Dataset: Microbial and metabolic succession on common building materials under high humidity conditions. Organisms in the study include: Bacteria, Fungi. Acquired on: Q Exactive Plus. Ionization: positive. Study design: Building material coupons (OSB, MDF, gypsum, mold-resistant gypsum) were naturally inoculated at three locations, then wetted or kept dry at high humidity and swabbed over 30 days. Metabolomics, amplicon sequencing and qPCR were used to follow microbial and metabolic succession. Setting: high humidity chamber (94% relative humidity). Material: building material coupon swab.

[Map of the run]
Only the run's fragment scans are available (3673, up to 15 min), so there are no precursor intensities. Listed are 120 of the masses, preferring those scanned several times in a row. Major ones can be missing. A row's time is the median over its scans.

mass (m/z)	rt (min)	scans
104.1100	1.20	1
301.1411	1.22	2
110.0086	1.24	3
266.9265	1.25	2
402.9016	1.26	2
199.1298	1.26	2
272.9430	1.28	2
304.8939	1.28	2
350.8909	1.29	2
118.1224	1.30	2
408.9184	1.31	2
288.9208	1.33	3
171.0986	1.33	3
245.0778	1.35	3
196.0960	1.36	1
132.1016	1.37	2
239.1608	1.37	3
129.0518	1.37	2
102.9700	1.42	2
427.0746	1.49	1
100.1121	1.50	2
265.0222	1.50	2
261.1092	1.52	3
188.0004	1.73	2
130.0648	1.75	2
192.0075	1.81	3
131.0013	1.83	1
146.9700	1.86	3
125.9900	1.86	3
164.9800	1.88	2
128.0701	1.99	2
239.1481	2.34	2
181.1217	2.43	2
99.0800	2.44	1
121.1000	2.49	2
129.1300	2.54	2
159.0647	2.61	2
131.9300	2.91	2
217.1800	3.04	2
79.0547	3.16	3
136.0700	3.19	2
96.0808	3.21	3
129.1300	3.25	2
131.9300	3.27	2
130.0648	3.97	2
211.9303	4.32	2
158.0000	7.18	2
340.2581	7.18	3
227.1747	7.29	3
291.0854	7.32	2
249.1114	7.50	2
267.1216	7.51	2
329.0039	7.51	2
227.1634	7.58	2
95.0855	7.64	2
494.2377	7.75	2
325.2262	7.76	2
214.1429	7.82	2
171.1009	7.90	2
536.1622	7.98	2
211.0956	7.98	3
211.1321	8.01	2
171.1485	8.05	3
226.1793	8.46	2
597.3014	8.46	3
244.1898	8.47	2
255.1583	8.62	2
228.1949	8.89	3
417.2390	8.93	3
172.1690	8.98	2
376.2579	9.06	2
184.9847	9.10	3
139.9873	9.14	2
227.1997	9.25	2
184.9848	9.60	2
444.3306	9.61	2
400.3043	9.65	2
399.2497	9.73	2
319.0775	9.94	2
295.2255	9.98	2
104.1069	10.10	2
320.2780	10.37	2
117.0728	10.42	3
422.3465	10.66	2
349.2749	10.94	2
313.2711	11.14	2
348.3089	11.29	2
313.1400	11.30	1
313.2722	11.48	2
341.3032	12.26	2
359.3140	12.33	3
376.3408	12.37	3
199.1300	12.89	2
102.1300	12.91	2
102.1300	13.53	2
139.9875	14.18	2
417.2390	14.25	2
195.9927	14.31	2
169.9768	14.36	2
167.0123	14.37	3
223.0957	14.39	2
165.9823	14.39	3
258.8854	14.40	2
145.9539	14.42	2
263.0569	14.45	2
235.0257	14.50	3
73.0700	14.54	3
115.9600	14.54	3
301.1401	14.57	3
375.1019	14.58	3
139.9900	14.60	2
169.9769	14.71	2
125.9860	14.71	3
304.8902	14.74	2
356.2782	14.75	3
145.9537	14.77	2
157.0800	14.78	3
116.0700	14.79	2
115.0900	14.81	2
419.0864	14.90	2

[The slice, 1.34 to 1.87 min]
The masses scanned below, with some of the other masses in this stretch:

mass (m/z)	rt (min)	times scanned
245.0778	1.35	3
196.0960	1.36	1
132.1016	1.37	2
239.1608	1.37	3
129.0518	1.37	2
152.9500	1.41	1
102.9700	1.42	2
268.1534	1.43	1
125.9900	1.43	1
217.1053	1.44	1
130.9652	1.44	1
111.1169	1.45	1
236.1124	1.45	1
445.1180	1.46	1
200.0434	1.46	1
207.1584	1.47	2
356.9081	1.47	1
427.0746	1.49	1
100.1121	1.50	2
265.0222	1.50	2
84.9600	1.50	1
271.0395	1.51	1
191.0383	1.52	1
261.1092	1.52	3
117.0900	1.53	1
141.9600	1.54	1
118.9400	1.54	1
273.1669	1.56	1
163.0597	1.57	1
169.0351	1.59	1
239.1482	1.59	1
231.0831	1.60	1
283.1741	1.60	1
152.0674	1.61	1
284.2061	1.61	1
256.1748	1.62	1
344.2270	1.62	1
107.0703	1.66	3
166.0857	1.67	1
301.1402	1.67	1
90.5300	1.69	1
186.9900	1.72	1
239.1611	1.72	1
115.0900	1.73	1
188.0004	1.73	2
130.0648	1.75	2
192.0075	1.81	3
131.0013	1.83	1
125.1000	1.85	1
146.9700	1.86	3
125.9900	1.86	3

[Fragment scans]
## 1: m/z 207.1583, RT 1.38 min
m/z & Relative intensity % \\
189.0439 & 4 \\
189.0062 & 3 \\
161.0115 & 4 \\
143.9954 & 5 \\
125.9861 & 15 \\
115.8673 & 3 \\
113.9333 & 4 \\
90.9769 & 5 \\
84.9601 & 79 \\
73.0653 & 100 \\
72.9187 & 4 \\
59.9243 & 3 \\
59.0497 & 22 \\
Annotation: C10H23O4+; most likely C10H22O4 as [M+H]+. No structure assigned.
Chance of each structure for C10H22O4 [M+H]+:
  COCC(C)OCC(C)OCC(C)O: 0.29
  2-[2-(2-methoxypropoxy)propoxy]propan-1-ol, COC(C)COC(C)COC(C)CO: 0.11
  2-[1-(1-methoxypropan-2-yloxy)propan-2-yloxy]propan-1-ol, COCC(C)OCC(C)OC(C)CO: 0.04
  1-[1-(2-methoxypropoxy)propan-2-yloxy]propan-2-ol, COC(C)COCC(C)OCC(C)O: 0.04
  not listed: 0.52
Annotated peaks:
  59.0497 = C3H7O+
  73.0653 = C4H9O+

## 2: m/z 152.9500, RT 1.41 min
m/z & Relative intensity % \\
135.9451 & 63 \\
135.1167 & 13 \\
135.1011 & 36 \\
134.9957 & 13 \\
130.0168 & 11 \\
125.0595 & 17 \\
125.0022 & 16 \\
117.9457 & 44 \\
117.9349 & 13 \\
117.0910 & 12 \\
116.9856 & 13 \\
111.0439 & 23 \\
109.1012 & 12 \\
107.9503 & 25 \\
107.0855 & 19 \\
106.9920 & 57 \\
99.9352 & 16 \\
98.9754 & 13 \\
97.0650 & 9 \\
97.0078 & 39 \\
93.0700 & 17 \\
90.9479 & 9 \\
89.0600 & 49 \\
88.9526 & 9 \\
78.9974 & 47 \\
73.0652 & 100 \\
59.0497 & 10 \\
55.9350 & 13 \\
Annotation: No annotation.

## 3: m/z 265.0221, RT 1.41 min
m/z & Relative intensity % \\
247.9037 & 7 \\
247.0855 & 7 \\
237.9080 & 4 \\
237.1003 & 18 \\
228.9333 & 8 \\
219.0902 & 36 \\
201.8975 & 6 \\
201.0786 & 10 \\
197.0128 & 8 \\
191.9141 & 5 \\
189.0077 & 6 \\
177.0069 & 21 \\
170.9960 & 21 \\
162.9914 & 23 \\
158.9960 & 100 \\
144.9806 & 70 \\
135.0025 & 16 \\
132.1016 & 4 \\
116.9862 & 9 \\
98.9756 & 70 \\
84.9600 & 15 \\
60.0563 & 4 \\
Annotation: Reads as calcium adduct ion (CaC7H13O8+).

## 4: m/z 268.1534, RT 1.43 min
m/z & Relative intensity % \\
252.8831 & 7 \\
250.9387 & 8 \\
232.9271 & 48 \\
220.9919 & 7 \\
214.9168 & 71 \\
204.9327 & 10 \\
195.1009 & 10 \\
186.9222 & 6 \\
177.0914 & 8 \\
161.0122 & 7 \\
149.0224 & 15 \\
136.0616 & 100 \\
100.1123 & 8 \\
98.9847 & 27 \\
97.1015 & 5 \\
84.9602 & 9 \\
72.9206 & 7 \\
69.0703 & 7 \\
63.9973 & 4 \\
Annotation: Fragments with one fitting formula: 100.1123 C6H14N+, 69.0703 C5H9+.

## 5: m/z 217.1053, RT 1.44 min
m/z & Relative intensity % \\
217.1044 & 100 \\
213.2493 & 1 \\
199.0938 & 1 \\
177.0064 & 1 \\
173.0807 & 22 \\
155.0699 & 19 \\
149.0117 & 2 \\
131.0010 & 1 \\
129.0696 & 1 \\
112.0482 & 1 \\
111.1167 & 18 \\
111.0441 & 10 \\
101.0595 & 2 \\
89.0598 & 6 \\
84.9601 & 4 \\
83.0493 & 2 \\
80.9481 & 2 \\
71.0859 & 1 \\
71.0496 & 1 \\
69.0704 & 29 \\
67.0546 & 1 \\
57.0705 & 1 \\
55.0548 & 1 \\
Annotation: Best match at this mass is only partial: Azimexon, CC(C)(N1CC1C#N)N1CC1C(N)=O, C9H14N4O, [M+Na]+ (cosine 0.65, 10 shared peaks). Ranked ion formulas (unconfirmed): C10H17O5+, score 0.71; C9H14N4NaO+, score 0.27. If right, neutral C10H16O5, [M+H]+. Assuming C10H17O5+: assigned ions: 173.0807 C8H13O4+, 155.0699 C8H11O3+, 111.1167 C8H15+, 111.0441 C6H7O2+, 101.0595 C5H9O2+, 89.0598 C4H9O2+, 83.0493 C5H7O+, 69.0704 C5H9+.

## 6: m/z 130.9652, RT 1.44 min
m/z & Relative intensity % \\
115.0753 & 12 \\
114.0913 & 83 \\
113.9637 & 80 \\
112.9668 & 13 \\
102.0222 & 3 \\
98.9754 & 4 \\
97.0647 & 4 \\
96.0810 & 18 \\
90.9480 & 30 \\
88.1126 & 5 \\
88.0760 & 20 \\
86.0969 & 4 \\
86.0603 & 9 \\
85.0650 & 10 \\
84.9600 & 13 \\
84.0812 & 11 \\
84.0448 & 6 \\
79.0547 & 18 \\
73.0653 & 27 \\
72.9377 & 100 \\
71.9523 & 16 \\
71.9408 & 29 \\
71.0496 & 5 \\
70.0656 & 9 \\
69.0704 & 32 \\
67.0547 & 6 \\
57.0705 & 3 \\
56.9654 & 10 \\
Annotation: Reads as iron adduct ion (FeC2H5NO2+). This scan alone may not settle the call.

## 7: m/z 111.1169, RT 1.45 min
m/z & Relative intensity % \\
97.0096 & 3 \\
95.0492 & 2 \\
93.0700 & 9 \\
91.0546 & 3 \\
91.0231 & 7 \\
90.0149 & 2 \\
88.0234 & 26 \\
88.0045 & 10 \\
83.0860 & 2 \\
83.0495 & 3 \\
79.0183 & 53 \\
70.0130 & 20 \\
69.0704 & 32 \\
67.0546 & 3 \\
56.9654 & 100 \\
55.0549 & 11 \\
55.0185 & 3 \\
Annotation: Ion formula probably C8H15+. This scan alone may not settle the call. Some main peaks are unassigned, so the spectrum may be mixed.

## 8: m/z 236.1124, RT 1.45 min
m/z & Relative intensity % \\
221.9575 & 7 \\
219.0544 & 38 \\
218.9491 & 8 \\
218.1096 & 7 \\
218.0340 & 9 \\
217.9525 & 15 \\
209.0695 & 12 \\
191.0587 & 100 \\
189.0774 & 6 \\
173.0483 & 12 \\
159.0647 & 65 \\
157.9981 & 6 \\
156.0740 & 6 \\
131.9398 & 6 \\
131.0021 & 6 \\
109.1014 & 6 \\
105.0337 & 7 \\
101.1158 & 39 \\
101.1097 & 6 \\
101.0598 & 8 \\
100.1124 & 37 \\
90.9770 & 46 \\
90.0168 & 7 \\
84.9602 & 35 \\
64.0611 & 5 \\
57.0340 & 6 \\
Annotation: Composition C9H18NO6+; not identified further. This scan alone may not settle the call. Some main peaks are unassigned, so the spectrum may be mixed.

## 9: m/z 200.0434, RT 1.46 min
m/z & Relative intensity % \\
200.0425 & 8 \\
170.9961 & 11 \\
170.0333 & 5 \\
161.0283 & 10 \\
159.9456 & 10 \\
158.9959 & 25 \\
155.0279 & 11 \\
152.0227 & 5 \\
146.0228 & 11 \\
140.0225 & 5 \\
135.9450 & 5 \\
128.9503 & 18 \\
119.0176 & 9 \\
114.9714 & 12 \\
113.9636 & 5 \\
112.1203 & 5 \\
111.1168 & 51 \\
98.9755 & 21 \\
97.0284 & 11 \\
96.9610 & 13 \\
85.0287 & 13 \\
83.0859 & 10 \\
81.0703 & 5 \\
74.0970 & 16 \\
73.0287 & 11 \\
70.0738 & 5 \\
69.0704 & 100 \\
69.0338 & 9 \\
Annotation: Unknown.

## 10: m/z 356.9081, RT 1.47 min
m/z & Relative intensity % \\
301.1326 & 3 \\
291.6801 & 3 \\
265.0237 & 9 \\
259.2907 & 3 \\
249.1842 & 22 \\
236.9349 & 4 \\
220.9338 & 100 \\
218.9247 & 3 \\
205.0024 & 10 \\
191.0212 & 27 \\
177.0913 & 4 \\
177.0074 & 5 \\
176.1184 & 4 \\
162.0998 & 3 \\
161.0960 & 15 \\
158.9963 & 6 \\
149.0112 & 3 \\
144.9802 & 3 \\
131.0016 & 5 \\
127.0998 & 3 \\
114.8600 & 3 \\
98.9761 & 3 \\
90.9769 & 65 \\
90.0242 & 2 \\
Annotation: Likely inorganic or metal-containing ion.

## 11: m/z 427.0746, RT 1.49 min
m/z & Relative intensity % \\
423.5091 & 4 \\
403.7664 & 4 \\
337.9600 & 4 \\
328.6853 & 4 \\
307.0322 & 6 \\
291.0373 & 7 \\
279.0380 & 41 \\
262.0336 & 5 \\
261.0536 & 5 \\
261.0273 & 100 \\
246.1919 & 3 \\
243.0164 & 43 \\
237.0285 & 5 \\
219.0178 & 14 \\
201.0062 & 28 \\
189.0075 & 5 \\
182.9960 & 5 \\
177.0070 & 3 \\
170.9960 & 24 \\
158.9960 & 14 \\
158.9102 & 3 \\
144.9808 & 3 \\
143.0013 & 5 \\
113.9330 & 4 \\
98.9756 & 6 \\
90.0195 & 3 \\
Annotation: Likely metal adduct ion.

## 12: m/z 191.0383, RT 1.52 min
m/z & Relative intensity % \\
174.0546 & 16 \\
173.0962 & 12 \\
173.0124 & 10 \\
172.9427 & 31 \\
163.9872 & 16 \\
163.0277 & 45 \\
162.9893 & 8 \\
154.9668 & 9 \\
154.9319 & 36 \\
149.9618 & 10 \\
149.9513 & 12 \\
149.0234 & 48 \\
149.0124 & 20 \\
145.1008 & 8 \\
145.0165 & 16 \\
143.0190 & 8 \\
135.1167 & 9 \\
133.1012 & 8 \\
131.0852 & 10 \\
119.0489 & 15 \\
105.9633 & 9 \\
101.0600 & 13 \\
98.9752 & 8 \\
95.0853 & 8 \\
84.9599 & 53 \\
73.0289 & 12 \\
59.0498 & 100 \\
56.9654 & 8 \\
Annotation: Reads as calcium adduct ion (CaC6H14NOCl+).

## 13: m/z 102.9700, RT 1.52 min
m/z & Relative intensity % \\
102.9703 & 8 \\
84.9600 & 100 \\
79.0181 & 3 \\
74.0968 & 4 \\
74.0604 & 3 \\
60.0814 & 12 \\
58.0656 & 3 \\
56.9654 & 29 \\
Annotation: Losses from the precursor: H2O to 84.9600, CH2O2 to 56.9654.

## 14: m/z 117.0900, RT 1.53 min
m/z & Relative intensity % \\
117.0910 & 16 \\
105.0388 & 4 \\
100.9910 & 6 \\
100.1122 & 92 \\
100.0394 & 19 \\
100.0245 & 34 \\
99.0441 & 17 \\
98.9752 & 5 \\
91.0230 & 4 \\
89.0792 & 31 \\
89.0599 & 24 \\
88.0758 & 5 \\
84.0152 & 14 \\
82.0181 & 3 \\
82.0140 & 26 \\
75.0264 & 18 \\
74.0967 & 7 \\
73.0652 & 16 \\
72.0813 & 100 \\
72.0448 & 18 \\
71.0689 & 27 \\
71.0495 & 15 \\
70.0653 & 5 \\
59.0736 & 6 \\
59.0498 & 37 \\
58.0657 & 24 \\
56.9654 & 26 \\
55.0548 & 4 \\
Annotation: Ion formula probably C6H13O2+. Some main peaks are unassigned, so the spectrum may be mixed.

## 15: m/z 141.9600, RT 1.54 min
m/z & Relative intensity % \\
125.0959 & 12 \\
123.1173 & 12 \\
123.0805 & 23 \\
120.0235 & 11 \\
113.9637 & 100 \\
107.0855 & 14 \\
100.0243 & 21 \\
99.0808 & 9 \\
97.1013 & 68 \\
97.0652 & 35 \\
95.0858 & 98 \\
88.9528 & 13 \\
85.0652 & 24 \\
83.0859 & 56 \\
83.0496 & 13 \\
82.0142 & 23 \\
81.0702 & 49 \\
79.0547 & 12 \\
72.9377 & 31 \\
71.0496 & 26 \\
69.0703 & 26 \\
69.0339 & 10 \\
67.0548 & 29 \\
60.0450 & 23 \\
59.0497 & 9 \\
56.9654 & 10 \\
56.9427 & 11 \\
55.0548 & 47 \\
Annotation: Unassigned.

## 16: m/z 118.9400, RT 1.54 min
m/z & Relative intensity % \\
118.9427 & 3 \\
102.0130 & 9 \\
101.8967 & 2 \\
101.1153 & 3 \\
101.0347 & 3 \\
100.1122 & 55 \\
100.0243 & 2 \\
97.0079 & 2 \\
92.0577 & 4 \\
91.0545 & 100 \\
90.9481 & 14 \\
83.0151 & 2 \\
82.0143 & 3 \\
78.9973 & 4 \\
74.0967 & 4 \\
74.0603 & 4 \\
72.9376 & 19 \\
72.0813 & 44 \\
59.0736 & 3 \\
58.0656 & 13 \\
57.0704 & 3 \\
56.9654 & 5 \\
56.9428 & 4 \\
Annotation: Not annotated.

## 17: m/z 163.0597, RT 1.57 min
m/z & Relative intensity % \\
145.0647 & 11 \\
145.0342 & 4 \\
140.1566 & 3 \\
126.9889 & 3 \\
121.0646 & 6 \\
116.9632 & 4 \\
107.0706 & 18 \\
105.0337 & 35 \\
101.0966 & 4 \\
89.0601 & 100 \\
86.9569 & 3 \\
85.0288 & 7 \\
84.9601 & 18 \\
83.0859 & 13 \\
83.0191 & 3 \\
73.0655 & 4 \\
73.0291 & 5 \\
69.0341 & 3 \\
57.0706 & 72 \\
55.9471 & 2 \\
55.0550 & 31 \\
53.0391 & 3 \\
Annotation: Composition C6H11O5+; not identified further.
Annotated peaks:
  55.0550 = C4H7+
  57.0706 = C4H9+
  73.0291 = C3H5O2+ (C3H6O3 lost)
  73.0655 = C4H9O+ (C2H2O4 lost)
  85.0288 = C4H5O2+ (C2H6O3 lost)
  89.0601 = C4H9O2+ (C2H2O3 lost)
  107.0706 = C4H11O3+ (C2O2 lost)

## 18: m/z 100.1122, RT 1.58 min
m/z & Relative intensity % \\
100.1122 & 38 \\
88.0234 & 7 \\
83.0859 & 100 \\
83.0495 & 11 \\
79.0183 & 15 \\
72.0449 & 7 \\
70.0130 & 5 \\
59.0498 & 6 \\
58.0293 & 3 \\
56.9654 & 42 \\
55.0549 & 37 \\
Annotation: Composition C6H14N+; not identified further.
Annotated peaks:
  55.0549 = C4H7+ (C2H7N lost)
  83.0859 = C6H11+ (NH3 lost)
  100.1122 = C6H14N+ (precursor)

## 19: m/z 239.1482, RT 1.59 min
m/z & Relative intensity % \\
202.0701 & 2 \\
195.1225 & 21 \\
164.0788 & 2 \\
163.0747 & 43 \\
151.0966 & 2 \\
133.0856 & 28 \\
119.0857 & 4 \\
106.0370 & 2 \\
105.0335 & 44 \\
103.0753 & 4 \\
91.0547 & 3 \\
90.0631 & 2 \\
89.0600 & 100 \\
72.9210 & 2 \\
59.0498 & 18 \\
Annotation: Tentatively pentaethylene glycol, OCCOCCOCCOCCOCCO (C10H22O6, [M+H]+).
Chance of each structure for C10H22O6 [M+H]+:
  pentaethylene glycol, OCCOCCOCCOCCOCCO: 0.53
  not listed: 0.47
Annotated peaks:
  59.0498 = C3H7O+
  89.0600 = C4H9O2+
  103.0753 = C5H11O2+
  105.0335 = C7H5O+
  133.0856 = C6H13O3+
  195.1225 = C8H19O5+ (C2H4O lost)

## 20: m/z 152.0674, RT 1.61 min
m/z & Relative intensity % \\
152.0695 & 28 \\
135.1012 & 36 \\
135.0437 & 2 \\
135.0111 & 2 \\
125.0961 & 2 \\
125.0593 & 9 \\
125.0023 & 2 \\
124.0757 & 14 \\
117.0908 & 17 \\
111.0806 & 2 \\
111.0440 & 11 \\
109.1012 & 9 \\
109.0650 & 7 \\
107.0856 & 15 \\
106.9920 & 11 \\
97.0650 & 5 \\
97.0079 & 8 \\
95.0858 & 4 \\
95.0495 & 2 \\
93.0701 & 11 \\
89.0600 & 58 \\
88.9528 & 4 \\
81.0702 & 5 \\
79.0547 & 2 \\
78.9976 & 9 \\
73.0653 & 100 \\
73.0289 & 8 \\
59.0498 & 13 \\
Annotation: Ion formula probably C6H11NNaO2+.
Annotated peaks:
  59.0498 = C3H7O+ (C3H4NNaO lost)
  73.0289 = C3H5O2+ (C3H6NNa lost)
  73.0653 = C4H9O+ (C2H2NNaO lost)
  81.0702 = C6H9+ (H2NNaO2 lost)
  89.0600 = C4H9O2+ (C2H2NNa lost)
  97.0650 = C6H9O+ (H2NNaO lost)
  111.0440 = C6H7O2+
  152.0695 = C6H11NNaO2+ (precursor)

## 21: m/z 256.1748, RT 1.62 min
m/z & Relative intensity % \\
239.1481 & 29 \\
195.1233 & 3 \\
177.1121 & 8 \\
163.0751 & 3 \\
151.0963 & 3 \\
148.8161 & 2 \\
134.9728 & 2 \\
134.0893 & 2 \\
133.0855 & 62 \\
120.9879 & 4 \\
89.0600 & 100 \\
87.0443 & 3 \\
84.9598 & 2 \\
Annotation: Appears at about the same time as scan 19, and the two masses fit one molecule, C10H22O6, as [M+H]+ there and [M+NH4]+ here. Tentative: pentaethylene glycol (C10H22O6, [M+NH4]+), OCCOCCOCCOCCOCCO, or a close isomer.
Annotated peaks:
  87.0443 = C4H7O2+
  89.0600 = C4H9O2+
  133.0855 = C6H13O3+
  177.1121 = C8H17O4+

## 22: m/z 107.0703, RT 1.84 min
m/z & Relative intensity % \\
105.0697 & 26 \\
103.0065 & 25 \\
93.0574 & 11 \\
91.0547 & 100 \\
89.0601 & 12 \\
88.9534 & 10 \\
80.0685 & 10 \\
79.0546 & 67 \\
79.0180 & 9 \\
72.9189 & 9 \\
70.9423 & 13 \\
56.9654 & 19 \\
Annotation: Composition C4H11O3+; not identified further. Some main peaks are unassigned, so the spectrum may be mixed.

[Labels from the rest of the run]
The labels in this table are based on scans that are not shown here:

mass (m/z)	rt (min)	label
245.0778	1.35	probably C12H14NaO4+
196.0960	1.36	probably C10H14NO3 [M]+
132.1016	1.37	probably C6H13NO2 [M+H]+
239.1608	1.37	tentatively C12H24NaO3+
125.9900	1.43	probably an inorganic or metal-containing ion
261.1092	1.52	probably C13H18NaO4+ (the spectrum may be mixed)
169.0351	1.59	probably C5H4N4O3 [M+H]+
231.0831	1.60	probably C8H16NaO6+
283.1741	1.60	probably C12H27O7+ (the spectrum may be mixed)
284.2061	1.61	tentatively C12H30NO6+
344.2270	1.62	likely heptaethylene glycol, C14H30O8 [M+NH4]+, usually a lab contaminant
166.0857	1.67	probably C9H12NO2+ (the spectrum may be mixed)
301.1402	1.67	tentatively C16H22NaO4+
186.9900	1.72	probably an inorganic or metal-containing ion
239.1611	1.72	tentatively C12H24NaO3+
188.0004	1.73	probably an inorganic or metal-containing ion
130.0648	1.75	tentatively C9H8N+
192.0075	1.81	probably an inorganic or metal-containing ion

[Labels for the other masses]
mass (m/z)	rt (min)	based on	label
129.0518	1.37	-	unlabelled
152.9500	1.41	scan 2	unlabelled
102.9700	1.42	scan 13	unlabelled
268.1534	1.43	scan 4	unlabelled
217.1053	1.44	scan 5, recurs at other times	unlabelled (perhaps background, or a peak's tail)
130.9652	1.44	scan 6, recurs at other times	probably an iron adduct ion (perhaps background, or a peak's tail)
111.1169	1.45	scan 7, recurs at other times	tentatively C8H15+ (the spectrum may be mixed) (perhaps background, or a peak's tail)
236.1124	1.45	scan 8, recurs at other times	probably C9H18NO6+ (the spectrum may be mixed) (perhaps background, or a peak's tail)
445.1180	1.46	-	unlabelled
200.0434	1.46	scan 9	unlabelled
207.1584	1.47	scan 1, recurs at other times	probably C10H22O4 [M+H]+ (perhaps background, or a peak's tail)
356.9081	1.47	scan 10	probably an inorganic or metal-containing ion
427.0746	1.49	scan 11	probably a metal adduct ion
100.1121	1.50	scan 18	C6H14N+
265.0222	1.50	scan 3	probably a calcium adduct ion
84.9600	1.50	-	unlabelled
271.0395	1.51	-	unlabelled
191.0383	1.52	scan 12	probably a calcium adduct ion
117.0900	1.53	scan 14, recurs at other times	tentatively C6H13O2+ (the spectrum may be mixed) (perhaps background, or a peak's tail)
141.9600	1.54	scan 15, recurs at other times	unlabelled (perhaps background, or a peak's tail)
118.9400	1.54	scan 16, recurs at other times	unlabelled (perhaps background, or a peak's tail)
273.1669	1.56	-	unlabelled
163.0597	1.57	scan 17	C6H11O5+
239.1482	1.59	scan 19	tentatively pentaethylene glycol, C10H22O6 [M+H]+, usually a lab contaminant
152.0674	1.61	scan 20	tentatively C6H11NNaO2+
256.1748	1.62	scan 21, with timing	probably [M+NH4]+ of the molecule that gives 239.1482 (tentatively pentaethylene glycol), usually a lab contaminant
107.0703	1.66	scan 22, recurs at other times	probably C4H11O3+ (the spectrum may be mixed) (perhaps background, or a peak's tail)
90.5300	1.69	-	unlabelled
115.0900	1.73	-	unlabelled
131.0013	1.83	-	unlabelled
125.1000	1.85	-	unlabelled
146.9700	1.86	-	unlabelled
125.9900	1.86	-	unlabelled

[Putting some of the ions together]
- At 1.59 min, 2 masses probably come from one molecule, tentatively pentaethylene glycol (C10H22O6), usually a lab contaminant: 239.1482 [M+H]+ and 256.1748 [M+NH4]+.